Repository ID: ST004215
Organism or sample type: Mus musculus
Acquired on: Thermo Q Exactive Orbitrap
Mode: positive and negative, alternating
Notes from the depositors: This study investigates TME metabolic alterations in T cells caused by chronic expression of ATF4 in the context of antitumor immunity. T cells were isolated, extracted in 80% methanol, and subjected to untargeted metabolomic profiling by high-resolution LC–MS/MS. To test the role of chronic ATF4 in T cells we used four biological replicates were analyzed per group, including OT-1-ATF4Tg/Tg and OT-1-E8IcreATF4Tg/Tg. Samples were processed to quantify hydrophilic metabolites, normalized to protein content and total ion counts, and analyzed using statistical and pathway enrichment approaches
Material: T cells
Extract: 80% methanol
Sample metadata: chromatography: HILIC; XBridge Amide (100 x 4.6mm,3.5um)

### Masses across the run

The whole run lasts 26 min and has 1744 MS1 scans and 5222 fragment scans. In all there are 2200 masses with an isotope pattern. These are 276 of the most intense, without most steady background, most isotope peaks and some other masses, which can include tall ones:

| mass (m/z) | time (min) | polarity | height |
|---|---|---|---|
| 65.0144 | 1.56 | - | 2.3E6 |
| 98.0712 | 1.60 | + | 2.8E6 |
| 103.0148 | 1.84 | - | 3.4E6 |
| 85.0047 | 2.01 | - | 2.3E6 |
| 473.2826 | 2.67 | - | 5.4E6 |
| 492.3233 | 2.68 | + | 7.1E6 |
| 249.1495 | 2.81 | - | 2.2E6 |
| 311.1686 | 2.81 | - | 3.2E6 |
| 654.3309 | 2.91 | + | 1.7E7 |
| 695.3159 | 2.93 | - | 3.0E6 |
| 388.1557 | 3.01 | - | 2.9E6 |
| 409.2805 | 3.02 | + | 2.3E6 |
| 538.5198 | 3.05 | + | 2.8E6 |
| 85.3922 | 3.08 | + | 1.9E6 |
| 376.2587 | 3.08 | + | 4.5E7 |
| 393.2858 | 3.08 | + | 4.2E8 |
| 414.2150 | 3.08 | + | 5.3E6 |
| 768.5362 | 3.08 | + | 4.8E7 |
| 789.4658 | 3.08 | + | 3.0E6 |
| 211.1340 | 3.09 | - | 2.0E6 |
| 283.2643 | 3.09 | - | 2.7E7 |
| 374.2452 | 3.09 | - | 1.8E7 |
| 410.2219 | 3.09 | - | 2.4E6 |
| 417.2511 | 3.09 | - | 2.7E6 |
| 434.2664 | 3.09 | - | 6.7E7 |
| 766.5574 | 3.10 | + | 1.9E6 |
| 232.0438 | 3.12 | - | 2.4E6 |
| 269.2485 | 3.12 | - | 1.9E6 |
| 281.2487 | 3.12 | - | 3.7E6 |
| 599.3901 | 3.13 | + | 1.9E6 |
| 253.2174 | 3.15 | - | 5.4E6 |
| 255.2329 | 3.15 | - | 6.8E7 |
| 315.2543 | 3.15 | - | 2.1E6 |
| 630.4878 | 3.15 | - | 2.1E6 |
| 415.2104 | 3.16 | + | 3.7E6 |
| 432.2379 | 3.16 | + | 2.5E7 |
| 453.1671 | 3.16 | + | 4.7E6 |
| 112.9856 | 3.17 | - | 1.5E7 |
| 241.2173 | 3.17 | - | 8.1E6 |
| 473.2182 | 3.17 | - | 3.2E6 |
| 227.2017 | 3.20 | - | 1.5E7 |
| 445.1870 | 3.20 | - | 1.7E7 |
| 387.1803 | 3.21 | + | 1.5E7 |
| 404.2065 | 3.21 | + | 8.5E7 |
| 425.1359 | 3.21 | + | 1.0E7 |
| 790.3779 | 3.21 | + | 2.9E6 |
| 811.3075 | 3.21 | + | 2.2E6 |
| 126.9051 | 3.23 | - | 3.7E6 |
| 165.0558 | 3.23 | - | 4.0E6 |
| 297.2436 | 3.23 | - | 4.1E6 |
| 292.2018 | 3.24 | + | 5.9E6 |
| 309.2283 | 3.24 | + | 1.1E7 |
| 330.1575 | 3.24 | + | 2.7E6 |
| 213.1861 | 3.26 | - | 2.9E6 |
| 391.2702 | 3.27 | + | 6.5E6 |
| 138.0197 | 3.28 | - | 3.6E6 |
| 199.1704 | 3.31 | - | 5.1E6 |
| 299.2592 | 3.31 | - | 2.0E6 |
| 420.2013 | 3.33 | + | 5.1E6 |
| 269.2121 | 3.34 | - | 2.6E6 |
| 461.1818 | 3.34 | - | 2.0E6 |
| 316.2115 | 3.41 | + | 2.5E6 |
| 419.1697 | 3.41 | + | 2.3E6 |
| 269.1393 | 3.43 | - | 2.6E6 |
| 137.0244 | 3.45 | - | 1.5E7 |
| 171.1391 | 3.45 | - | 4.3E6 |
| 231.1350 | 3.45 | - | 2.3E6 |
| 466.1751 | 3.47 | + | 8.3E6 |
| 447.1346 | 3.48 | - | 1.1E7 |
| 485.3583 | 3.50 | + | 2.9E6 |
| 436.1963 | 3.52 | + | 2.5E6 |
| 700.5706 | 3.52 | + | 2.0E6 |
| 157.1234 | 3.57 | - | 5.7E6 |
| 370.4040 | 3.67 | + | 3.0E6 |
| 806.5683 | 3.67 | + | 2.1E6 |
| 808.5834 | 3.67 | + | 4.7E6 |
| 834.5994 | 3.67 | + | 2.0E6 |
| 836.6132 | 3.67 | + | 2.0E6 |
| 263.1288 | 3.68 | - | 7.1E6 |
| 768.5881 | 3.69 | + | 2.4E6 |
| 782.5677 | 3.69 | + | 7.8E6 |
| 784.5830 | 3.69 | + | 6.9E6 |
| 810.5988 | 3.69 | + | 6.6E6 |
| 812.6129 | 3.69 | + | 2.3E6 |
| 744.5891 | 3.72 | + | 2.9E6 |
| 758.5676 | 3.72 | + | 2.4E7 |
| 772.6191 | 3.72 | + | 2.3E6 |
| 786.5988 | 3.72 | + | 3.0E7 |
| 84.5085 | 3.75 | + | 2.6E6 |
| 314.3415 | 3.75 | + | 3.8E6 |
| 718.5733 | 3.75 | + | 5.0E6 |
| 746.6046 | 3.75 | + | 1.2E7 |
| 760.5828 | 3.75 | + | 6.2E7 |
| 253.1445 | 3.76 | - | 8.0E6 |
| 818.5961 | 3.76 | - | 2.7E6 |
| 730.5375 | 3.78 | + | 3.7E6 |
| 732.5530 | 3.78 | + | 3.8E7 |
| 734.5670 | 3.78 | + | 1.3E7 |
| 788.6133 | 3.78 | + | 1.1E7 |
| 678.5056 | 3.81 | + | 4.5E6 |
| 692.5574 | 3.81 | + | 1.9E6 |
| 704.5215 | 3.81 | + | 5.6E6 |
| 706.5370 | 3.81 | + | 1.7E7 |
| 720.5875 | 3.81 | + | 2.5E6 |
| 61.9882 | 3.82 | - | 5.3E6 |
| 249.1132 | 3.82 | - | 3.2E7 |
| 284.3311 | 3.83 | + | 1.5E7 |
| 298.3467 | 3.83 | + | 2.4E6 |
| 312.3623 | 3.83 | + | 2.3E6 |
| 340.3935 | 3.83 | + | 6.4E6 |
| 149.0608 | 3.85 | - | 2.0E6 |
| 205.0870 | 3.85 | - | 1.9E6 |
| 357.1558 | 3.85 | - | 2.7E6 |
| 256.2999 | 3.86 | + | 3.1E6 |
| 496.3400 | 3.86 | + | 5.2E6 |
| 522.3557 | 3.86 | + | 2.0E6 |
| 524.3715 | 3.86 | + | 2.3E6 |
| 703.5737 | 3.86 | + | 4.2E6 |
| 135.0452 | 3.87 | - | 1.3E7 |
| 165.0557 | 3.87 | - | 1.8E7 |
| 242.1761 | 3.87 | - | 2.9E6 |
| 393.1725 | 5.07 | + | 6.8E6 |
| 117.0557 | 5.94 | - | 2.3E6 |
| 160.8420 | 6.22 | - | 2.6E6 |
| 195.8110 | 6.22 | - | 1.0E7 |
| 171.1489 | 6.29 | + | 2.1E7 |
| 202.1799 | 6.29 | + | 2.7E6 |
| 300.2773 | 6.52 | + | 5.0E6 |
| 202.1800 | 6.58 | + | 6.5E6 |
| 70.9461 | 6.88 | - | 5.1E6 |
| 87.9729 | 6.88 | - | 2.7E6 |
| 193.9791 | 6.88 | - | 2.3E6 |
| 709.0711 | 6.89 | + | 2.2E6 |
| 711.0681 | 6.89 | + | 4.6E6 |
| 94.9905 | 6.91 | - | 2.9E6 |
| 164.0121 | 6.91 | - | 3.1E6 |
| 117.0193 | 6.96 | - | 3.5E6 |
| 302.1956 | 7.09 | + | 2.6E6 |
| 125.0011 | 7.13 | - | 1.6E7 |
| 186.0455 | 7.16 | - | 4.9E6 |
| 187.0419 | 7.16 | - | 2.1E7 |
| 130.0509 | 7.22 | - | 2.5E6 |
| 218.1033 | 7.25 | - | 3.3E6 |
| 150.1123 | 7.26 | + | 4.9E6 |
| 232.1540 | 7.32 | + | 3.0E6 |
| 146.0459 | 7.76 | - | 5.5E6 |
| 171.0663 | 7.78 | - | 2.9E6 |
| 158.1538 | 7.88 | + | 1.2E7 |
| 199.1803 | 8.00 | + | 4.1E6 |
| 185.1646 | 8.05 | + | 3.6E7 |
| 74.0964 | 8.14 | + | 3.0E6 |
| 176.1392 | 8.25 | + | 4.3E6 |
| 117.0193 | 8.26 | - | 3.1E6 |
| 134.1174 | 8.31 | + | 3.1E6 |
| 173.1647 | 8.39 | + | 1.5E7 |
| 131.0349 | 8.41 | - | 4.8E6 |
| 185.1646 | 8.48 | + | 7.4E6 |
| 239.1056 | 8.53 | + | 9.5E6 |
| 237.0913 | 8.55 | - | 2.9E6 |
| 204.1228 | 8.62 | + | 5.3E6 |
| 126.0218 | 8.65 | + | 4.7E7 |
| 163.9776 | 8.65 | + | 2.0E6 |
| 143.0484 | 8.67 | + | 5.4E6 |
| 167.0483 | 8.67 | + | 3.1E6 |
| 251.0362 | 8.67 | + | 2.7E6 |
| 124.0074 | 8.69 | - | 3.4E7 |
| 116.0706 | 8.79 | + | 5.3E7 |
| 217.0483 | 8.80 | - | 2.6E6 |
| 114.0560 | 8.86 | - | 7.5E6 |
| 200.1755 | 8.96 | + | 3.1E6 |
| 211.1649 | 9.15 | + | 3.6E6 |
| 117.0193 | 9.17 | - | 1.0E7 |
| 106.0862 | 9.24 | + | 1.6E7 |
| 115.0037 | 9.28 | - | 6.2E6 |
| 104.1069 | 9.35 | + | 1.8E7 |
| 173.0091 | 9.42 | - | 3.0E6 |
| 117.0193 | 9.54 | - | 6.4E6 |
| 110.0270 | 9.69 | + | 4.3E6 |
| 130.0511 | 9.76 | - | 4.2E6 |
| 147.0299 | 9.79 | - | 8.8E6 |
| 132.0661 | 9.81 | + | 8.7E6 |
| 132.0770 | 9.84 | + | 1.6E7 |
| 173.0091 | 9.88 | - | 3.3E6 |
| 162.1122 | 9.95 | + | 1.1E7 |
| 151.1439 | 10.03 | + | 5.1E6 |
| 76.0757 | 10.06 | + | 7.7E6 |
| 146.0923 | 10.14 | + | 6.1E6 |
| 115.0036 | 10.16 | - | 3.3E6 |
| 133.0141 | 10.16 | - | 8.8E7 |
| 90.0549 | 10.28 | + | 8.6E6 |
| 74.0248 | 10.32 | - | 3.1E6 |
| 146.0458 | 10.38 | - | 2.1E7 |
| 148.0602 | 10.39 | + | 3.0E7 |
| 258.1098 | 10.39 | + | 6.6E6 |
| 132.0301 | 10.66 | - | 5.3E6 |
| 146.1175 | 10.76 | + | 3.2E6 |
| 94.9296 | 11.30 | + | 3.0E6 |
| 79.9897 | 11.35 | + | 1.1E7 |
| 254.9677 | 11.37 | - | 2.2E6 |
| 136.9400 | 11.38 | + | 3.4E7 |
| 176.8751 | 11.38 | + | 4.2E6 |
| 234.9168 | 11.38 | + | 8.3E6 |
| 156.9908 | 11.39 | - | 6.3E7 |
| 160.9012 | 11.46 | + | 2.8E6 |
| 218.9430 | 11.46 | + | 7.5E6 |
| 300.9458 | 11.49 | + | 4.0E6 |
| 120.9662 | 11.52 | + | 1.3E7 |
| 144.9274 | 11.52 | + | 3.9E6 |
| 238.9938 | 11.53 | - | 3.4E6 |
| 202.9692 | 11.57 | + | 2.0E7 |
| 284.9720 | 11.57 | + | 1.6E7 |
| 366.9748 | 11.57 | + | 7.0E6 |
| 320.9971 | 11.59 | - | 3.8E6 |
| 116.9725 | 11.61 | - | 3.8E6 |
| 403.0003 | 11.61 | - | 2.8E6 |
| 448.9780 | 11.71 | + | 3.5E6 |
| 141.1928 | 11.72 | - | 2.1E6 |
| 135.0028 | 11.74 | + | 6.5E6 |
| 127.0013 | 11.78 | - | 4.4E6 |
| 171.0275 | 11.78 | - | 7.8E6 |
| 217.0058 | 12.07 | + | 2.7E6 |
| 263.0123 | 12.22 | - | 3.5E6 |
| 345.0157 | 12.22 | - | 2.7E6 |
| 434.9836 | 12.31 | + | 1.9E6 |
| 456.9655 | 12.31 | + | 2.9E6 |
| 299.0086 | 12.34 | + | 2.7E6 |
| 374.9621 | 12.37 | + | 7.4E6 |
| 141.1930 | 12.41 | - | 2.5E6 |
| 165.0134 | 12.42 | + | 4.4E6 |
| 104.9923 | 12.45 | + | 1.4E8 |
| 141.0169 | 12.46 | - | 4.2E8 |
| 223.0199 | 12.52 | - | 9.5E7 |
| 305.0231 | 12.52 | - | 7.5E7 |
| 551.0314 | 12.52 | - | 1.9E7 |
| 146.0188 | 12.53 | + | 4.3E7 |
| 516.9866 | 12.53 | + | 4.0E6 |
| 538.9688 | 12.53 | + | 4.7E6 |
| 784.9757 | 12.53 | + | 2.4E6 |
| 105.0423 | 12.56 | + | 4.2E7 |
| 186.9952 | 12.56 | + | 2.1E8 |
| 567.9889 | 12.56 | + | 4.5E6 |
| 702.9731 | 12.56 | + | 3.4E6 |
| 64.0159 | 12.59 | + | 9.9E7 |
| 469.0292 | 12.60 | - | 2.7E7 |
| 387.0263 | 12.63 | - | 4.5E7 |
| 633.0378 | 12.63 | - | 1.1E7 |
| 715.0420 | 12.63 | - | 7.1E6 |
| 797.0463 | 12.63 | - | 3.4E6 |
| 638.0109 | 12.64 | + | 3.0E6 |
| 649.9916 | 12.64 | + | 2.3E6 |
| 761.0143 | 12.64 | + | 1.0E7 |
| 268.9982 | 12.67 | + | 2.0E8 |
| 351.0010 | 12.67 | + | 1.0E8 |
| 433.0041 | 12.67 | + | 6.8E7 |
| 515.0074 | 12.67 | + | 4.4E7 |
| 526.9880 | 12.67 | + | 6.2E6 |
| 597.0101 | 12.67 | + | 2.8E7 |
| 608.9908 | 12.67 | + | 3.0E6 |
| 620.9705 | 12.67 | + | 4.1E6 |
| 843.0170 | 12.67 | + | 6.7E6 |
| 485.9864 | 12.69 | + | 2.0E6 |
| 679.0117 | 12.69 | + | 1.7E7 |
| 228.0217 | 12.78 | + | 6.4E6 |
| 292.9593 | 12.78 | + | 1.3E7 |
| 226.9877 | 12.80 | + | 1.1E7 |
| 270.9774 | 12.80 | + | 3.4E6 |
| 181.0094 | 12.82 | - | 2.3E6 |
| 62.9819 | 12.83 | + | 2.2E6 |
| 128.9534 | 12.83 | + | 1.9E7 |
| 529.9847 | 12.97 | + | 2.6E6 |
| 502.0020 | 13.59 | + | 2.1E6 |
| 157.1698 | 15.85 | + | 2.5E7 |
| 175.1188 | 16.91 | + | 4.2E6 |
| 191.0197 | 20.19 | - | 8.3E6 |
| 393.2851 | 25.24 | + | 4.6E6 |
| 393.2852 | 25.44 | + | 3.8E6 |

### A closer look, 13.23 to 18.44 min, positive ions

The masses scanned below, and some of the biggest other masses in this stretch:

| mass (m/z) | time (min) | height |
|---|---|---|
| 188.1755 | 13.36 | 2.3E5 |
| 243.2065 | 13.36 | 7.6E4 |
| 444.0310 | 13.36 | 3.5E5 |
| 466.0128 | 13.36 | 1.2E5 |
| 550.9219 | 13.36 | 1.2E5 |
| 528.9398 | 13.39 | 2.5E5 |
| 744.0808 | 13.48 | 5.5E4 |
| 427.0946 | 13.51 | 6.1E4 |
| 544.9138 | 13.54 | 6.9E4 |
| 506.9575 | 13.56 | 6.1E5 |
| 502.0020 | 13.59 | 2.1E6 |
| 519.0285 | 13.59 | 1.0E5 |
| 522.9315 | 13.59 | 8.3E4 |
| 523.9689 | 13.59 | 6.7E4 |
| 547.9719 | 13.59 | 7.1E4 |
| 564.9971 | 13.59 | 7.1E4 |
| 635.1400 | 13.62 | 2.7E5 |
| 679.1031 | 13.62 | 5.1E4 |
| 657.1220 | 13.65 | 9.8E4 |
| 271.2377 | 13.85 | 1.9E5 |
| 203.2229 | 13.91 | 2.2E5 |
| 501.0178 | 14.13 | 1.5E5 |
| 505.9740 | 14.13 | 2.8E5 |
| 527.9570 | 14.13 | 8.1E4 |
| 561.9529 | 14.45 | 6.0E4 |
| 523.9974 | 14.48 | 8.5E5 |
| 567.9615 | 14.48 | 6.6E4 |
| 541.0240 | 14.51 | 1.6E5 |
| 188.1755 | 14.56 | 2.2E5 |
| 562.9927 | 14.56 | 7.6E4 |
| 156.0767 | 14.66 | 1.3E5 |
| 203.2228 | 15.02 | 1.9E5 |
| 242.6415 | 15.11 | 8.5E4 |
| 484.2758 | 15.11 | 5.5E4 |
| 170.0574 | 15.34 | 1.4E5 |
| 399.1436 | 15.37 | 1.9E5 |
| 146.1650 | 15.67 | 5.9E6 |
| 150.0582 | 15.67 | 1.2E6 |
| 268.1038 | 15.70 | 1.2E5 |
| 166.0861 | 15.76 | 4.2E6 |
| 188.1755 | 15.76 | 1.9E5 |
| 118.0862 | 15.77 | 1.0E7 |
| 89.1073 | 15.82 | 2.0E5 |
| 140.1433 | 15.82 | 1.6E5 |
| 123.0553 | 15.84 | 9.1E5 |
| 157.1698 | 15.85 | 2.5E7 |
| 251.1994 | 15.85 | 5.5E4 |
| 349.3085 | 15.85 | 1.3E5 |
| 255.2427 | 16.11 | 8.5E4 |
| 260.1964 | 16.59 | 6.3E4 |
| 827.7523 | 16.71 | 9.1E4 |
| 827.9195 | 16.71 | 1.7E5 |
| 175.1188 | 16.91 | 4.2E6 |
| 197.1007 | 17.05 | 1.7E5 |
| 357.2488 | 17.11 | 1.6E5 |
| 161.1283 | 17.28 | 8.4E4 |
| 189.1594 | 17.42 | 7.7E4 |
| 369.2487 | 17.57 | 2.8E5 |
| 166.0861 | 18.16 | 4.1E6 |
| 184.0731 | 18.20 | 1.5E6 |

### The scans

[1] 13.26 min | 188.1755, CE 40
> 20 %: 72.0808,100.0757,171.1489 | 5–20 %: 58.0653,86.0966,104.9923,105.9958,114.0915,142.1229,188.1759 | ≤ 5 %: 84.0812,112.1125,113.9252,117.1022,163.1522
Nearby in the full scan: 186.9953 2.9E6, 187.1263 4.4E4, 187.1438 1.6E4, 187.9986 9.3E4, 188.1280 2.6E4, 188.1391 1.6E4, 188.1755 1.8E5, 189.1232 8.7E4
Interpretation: Fragments: 171.1489 C9H19N2O+, 100.0757 C5H10NO+, 86.0966 C5H12N+, 72.0808 C4H10N+. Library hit: N1-Acetylspermidine; C9H21N3O; [M+H]+; CC(=O)NCCCNCCCCN. Compound class: Organic acids and derivatives > Carboximidic acids and derivatives.

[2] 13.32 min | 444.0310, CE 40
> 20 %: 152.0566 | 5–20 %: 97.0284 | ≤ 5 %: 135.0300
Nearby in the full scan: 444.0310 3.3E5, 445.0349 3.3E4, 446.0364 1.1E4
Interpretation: Fragment formulas: 152.0566 C5H6N5O+, 135.0300 C5H3N4O+, 97.0284 C5H5O2+. C10H15N5O11P2, seen as [M+H]+. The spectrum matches Guanosine diphosphate, O1C(COP(=O)(O)OP(=O)(O)O)C(O)C(O)C1n1cnc2c(=O)[nH]c(N)nc21 (MSI level 2).

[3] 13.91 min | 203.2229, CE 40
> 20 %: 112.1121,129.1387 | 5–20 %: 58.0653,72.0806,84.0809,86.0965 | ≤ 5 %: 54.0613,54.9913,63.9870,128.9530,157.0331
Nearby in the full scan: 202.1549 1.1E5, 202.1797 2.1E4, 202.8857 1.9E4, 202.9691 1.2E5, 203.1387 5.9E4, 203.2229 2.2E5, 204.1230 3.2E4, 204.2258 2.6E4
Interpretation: Peaks explained: 129.1387 C7H17N2+, 84.0809 C5H10N+, 72.0806 C4H10N+, 58.0653 C3H8N+. C10H26N4, seen as [M+H]+. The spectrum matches Spermine, NCCCNCCCCNCCCN (MSI level 2). Compound class: Organic nitrogen compounds / Organonitrogen compounds.

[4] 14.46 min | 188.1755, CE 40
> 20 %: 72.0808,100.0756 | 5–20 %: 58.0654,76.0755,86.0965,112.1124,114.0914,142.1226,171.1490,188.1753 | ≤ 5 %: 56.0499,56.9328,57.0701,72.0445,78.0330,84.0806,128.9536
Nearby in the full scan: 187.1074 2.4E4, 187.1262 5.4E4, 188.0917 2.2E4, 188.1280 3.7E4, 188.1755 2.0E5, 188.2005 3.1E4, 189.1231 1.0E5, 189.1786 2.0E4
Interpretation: Assigned product ions: 100.0756 C5H10NO+, 72.0808 C4H10N+. Neutral formula C9H21N3O ([M+H]+); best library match N1-Acetylspermidine, SMILES CC(=O)NCCCNCCCCN.

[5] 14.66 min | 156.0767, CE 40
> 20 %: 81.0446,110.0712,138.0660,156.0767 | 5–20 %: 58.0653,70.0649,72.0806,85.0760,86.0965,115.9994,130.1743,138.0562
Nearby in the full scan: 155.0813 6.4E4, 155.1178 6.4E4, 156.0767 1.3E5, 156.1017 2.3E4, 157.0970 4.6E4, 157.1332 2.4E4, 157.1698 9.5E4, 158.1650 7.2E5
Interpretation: Assigned product ions: 138.0660 C6H8N3O+, 110.0712 C5H8N3+, 81.0446 C4H5N2+, 72.0806 C4H10N+, 70.0649 C4H8N+, 58.0653 C3H8N+. Likely formula C6H9N3O2 ([M+H]+, ion C6H10N3O2+). (p = 0.88)

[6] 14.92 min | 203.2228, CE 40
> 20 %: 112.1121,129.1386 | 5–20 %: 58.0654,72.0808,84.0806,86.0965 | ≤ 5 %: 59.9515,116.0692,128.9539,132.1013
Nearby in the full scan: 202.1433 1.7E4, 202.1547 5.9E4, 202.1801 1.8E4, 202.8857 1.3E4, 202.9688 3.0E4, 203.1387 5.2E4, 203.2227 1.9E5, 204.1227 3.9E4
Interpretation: Peaks explained: 129.1386 C7H17N2+, 84.0806 C5H10N+. Spermine, C10H26N4, [M+H]+, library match (level 2). SMILES C(CCNCCCN)CNCCCN. Compound class: Organic nitrogen compounds > Organonitrogen compounds.

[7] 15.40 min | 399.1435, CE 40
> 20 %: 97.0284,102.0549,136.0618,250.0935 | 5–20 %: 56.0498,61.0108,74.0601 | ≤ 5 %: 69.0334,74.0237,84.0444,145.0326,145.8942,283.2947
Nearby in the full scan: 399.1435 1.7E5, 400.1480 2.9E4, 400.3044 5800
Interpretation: Marker ions: 136.0618 protonated adenine. C15H22N6O5S, seen as [M+H]+. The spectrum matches S-adenosyl-L-methionine, C[S+](CCC(N)C(=O)[O-])CC1OC(n2cnc3c(N)ncnc32)C(O)C1O (MSI level 2).

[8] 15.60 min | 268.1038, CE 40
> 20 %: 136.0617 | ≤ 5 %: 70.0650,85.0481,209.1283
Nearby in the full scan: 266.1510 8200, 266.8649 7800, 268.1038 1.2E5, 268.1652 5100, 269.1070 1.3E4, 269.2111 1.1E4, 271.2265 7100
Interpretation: Ion formula C10H14N5O4+; adduct and structure open. (p = 0.98).
Candidates for C10H13N5O4 [M+H]+, with the chance of each: 0.14 2-(hydroxymethyl)-5-(2-imino-1H-purin-9-yl)oxolane-3,4-diol, N=c1nc2c(c[nH]1)ncn2C1OC(CO)C(O)C1O; 0.07 Adenosine, Nc1ncnc2c1ncn2C1OC(CO)C(O)C1O; 0.04 Nc1nncc2c1ncn2C1OC(CO)C(O)C1O; 0.75 not listed

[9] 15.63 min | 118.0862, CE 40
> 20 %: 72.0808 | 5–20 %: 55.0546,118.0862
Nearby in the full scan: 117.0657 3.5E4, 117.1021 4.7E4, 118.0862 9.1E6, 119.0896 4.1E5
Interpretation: Ion formula C5H12NO2+; adduct and structure open. (p = 1.00) Class: Carboxylic acids and derivatives.

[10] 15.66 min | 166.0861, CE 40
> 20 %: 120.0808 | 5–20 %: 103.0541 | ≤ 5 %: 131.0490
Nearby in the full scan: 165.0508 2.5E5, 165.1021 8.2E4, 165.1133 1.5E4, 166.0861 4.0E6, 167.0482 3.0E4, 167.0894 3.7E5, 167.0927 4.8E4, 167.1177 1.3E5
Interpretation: Assigned ions: 120.0808 C8H10N+, 103.0541 C8H7+. C9H11NO2, seen as [M+H]+; assigned to Phenylalanine, NC(Cc1ccccc1)C(=O)O. (p = 0.95). Class: Carboxylic acids and derivatives.
Candidates for C9H11NO2 [M+H]+, with the chance of each: 0.95 Phenylalanine, NC(Cc1ccccc1)C(=O)O; 0.05 not listed

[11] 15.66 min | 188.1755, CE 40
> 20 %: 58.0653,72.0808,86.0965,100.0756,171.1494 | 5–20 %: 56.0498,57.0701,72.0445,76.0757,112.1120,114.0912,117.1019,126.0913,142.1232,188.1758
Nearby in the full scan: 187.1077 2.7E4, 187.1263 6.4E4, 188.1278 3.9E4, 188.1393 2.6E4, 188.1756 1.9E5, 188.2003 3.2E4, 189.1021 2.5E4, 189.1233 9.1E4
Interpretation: The precursor loses H3N (ammonia) to 171.1494. N1-Acetylspermidine, C9H21N3O, [M+H]+, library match (level 2). SMILES CC(=O)NCCCNCCCCN. Class: Organic acids and derivatives > Carboximidic acids and derivatives.

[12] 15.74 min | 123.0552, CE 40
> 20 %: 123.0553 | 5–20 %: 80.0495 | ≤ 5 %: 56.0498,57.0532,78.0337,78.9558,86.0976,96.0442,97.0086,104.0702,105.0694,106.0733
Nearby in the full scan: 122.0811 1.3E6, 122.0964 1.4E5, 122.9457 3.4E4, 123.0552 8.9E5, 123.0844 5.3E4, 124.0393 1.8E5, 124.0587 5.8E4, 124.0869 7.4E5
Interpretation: Assigned product ions: 96.0442 C5H6NO+, 80.0495 C5H6N+, 78.0337 C5H4N+, 56.0498 C3H6N+. C6H6N2O, seen as [M+H]+; assigned to Nicotinamide, NC(=O)c1cccnc1. (p = 0.93).
Candidates for C6H6N2O [M+H]+, with the chance of each: 0.93 Nicotinamide, NC(=O)c1cccnc1; 0.07 not listed

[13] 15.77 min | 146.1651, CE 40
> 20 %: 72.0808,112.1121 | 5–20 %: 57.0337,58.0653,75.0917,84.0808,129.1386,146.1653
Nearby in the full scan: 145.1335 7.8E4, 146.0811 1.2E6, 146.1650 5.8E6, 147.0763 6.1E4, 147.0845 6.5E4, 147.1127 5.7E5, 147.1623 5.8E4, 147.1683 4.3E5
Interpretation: Assigned product ions: 129.1386 C7H17N2+, 72.0808 C4H10N+. C7H19N3, seen as [M+H]+. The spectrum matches spermidine, NCCCCNCCCN (MSI level 2).

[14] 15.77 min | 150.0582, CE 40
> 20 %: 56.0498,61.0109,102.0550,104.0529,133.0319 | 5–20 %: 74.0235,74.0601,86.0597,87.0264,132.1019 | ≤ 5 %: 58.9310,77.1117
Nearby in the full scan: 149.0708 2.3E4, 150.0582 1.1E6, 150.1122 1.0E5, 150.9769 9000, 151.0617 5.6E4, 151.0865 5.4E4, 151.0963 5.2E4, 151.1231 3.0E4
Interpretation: Losses: H3N (ammonia) to 133.0319, CH2O2 (formic acid (or H2O + CO)) to 104.0529, CH4S (methanethiol) to 102.0550. Neutral formula C5H11NO2S ([M+H]+); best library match Methionine, SMILES CSCCC(N)C(=O)O. Belongs to Organic acids and derivatives > Carboxylic acids and derivatives.

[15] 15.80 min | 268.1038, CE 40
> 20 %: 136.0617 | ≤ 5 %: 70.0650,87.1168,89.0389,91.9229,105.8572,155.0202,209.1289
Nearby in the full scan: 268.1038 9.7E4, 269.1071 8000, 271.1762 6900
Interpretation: Ion formula probably C10H14N5O4+. (p = 0.87).
Candidates for C10H13N5O4 [M+H]+, with the chance of each: 0.16 2-(hydroxymethyl)-5-(2-imino-1H-purin-9-yl)oxolane-3,4-diol, N=c1nc2c(c[nH]1)ncn2C1OC(CO)C(O)C1O; 0.07 Adenosine, Nc1ncnc2c1ncn2C1OC(CO)C(O)C1O; 0.05 2-(6-aminopurin-9-yl)oxane-3,4,5-triol, Nc1ncnc2c1ncn2C1OCC(O)C(O)C1O; 0.72 not listed

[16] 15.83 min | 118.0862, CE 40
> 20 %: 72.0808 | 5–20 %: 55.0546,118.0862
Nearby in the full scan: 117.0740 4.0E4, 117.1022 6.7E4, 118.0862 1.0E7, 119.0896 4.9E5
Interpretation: Assigned product ions: 72.0808 C4H10N+, 55.0546 C4H7+. Ion formula C5H12NO2+; adduct and structure open. (p = 1.00)

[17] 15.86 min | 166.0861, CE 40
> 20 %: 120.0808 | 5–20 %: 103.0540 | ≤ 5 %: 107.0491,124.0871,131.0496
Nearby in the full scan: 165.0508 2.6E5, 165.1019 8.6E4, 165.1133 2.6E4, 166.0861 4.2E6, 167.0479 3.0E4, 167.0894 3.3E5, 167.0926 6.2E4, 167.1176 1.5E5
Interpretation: Putatively Phenylalanine (C9H11NO2, [M+H]+): NC(Cc1ccccc1)C(=O)O. (Organic acids and derivatives > Carboxylic acids and derivatives)

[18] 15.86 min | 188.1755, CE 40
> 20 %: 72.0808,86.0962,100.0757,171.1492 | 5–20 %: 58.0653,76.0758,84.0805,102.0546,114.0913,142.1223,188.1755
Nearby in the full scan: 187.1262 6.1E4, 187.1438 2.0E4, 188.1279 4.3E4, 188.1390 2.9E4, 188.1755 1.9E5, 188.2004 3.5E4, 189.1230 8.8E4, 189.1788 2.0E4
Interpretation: Assigned ions: 100.0757 C5H10NO+, 86.0962 C5H12N+, 72.0808 C4H10N+. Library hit: N1-Acetylspermidine; C9H21N3O; [M+H]+; CC(=O)NCCCNCCCCN.

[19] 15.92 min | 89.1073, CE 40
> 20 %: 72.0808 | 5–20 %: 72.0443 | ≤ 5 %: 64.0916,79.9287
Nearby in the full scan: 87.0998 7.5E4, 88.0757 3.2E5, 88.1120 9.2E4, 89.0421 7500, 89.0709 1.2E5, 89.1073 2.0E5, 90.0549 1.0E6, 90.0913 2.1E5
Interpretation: Likely formula C4H12N2 ([M+H]+, ion C4H13N2+). (p = 0.98). Class: Organonitrogen compounds.
Candidates for C4H12N2 [M+H]+, with the chance of each: 0.41 Putrescine, NCCCCN; 0.04 1,1-Dimethylethylenediamine, CN(C)CCN; 0.55 not listed

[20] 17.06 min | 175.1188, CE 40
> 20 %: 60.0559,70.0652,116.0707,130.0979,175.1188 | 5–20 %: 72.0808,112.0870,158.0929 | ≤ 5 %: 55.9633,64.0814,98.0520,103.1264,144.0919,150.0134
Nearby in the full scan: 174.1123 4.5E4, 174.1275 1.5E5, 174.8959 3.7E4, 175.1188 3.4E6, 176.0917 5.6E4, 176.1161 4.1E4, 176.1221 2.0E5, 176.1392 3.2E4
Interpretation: Peaks explained: 158.0929 C6H12N3O2+, 130.0979 C5H12N3O+, 116.0707 C5H10NO2+, 70.0652 C4H8N+. Arginine, C6H14N4O2, [M+H]+, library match (level 2). SMILES N=C(N)NCCCC(N)C(=O)O

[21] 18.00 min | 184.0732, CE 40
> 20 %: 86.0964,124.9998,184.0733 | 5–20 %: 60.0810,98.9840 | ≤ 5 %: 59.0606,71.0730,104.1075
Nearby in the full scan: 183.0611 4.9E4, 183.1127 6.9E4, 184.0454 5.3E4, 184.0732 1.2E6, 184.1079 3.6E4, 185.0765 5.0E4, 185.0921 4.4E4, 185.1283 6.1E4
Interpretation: Ion formula C5H15NO4P+; adduct and structure open. (p = 1.00)

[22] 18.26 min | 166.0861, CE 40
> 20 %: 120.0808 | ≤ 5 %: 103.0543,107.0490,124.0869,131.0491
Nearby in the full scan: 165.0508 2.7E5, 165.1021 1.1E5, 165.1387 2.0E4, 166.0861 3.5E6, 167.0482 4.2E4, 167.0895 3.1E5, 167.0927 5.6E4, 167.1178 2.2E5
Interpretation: Fragments: 131.0491 C9H7O+, 120.0808 C8H10N+, 103.0543 C8H7+. Ion formula C9H12NO2+; adduct and structure open. (p = 1.00) Class: Carboxylic acids and derivatives.

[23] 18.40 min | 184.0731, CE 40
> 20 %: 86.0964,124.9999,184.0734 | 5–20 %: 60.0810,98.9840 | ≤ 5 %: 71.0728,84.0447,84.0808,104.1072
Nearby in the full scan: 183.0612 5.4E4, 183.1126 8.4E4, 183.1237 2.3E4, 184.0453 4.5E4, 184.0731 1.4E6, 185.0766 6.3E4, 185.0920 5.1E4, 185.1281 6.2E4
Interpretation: Fragments: 124.9999 C2H6O4P+, 86.0964 C5H12N+. Ion formula C5H15NO4P+; adduct and structure open. (p = 1.00)

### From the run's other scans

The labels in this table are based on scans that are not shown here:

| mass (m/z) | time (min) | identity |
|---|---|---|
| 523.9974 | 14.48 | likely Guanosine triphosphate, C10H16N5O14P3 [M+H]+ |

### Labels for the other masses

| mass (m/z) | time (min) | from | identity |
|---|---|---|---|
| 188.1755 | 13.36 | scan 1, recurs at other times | putatively N1-Acetylspermidine, C9H21N3O [M+H]+ (perhaps background, or a peak's tail) |
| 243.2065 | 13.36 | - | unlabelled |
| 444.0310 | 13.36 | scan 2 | putatively Guanosine diphosphate, C10H15N5O11P2 [M+H]+ |
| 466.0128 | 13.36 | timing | probably [M+Na]+ of the molecule that gives 444.0310 (putatively Guanosine diphosphate) |
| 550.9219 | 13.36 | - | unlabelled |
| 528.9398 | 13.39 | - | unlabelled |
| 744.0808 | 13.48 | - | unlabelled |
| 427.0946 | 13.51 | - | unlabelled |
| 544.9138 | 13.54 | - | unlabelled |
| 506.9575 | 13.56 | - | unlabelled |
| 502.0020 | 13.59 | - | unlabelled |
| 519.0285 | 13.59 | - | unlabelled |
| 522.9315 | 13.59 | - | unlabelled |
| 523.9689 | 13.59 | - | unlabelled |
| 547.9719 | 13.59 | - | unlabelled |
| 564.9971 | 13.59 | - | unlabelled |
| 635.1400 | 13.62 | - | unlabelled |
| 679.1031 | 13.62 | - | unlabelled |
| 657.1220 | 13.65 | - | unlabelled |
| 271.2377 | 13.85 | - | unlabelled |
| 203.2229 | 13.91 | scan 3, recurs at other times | putatively Spermine, C10H26N4 [M+H]+ (perhaps background, or a peak's tail) |
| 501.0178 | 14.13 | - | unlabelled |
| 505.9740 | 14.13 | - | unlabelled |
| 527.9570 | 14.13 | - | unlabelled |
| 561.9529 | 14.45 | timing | probably [M+K]+ of the molecule that gives 523.9974 (likely Guanosine triphosphate) |
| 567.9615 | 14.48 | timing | probably [M+2Na-H]+ of the molecule that gives 523.9974 (likely Guanosine triphosphate) |
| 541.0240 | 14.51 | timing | probably [M+NH4]+ of the molecule that gives 523.9974 (likely Guanosine triphosphate) |
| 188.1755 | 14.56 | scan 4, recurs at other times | putatively N1-Acetylspermidine, C9H21N3O [M+H]+ (perhaps background, or a peak's tail) |
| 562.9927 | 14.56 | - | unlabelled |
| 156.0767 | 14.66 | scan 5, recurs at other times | probably C6H9N3O2 [M+H]+ (perhaps background, or a peak's tail) |
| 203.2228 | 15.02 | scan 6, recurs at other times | putatively Spermine, C10H26N4 [M+H]+ (perhaps background, or a peak's tail) |
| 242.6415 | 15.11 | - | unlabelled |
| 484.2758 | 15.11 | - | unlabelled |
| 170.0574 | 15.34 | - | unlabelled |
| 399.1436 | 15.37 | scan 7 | putatively S-adenosyl-L-methionine, C15H22N6O5S [M+H]+ |
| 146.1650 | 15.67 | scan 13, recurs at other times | putatively spermidine, C7H19N3 [M+H]+ (perhaps background, or a peak's tail) |
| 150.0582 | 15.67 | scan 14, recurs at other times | putatively Methionine, C5H11NO2S [M+H]+ (perhaps background, or a peak's tail) |
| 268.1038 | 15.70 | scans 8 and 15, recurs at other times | C10H14N5O4+ (perhaps background, or a peak's tail) |
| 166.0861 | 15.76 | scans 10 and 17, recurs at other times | Phenylalanine, C9H11NO2 [M+H]+ (perhaps background, or a peak's tail) |
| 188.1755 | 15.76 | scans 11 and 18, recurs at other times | putatively N1-Acetylspermidine, C9H21N3O [M+H]+ (perhaps background, or a peak's tail) |
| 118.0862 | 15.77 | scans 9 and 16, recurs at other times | C5H12NO2+ (perhaps background, or a peak's tail) |
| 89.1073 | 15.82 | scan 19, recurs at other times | probably C4H12N2 [M+H]+ (perhaps background, or a peak's tail) |
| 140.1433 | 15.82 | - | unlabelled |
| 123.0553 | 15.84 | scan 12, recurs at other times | Nicotinamide, C6H6N2O [M+H]+ (perhaps background, or a peak's tail) |
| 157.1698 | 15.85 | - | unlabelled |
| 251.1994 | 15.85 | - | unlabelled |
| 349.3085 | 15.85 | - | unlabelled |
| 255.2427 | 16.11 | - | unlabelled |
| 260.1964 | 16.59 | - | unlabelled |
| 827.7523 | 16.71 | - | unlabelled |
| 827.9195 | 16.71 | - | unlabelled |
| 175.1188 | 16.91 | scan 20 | putatively Arginine, C6H14N4O2 [M+H]+ |
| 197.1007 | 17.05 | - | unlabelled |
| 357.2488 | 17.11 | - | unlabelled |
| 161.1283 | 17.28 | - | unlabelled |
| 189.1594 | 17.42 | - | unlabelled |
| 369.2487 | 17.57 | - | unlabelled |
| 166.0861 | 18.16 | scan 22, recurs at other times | C9H12NO2+ (perhaps background, or a peak's tail) |
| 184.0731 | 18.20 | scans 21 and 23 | C5H15NO4P+ |

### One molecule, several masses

- At 13.36 min, 2 masses probably come from one molecule, putatively Guanosine diphosphate (C10H15N5O11P2): 444.0310 [M+H]+ and 466.0128 [M+Na]+.
- At 14.48 min, 4 masses probably come from one molecule, likely Guanosine triphosphate (C10H16N5O14P3): 523.9974 [M+H]+, 541.0240 [M+NH4]+, 561.9529 [M+K]+ and 567.9615 [M+2Na-H]+.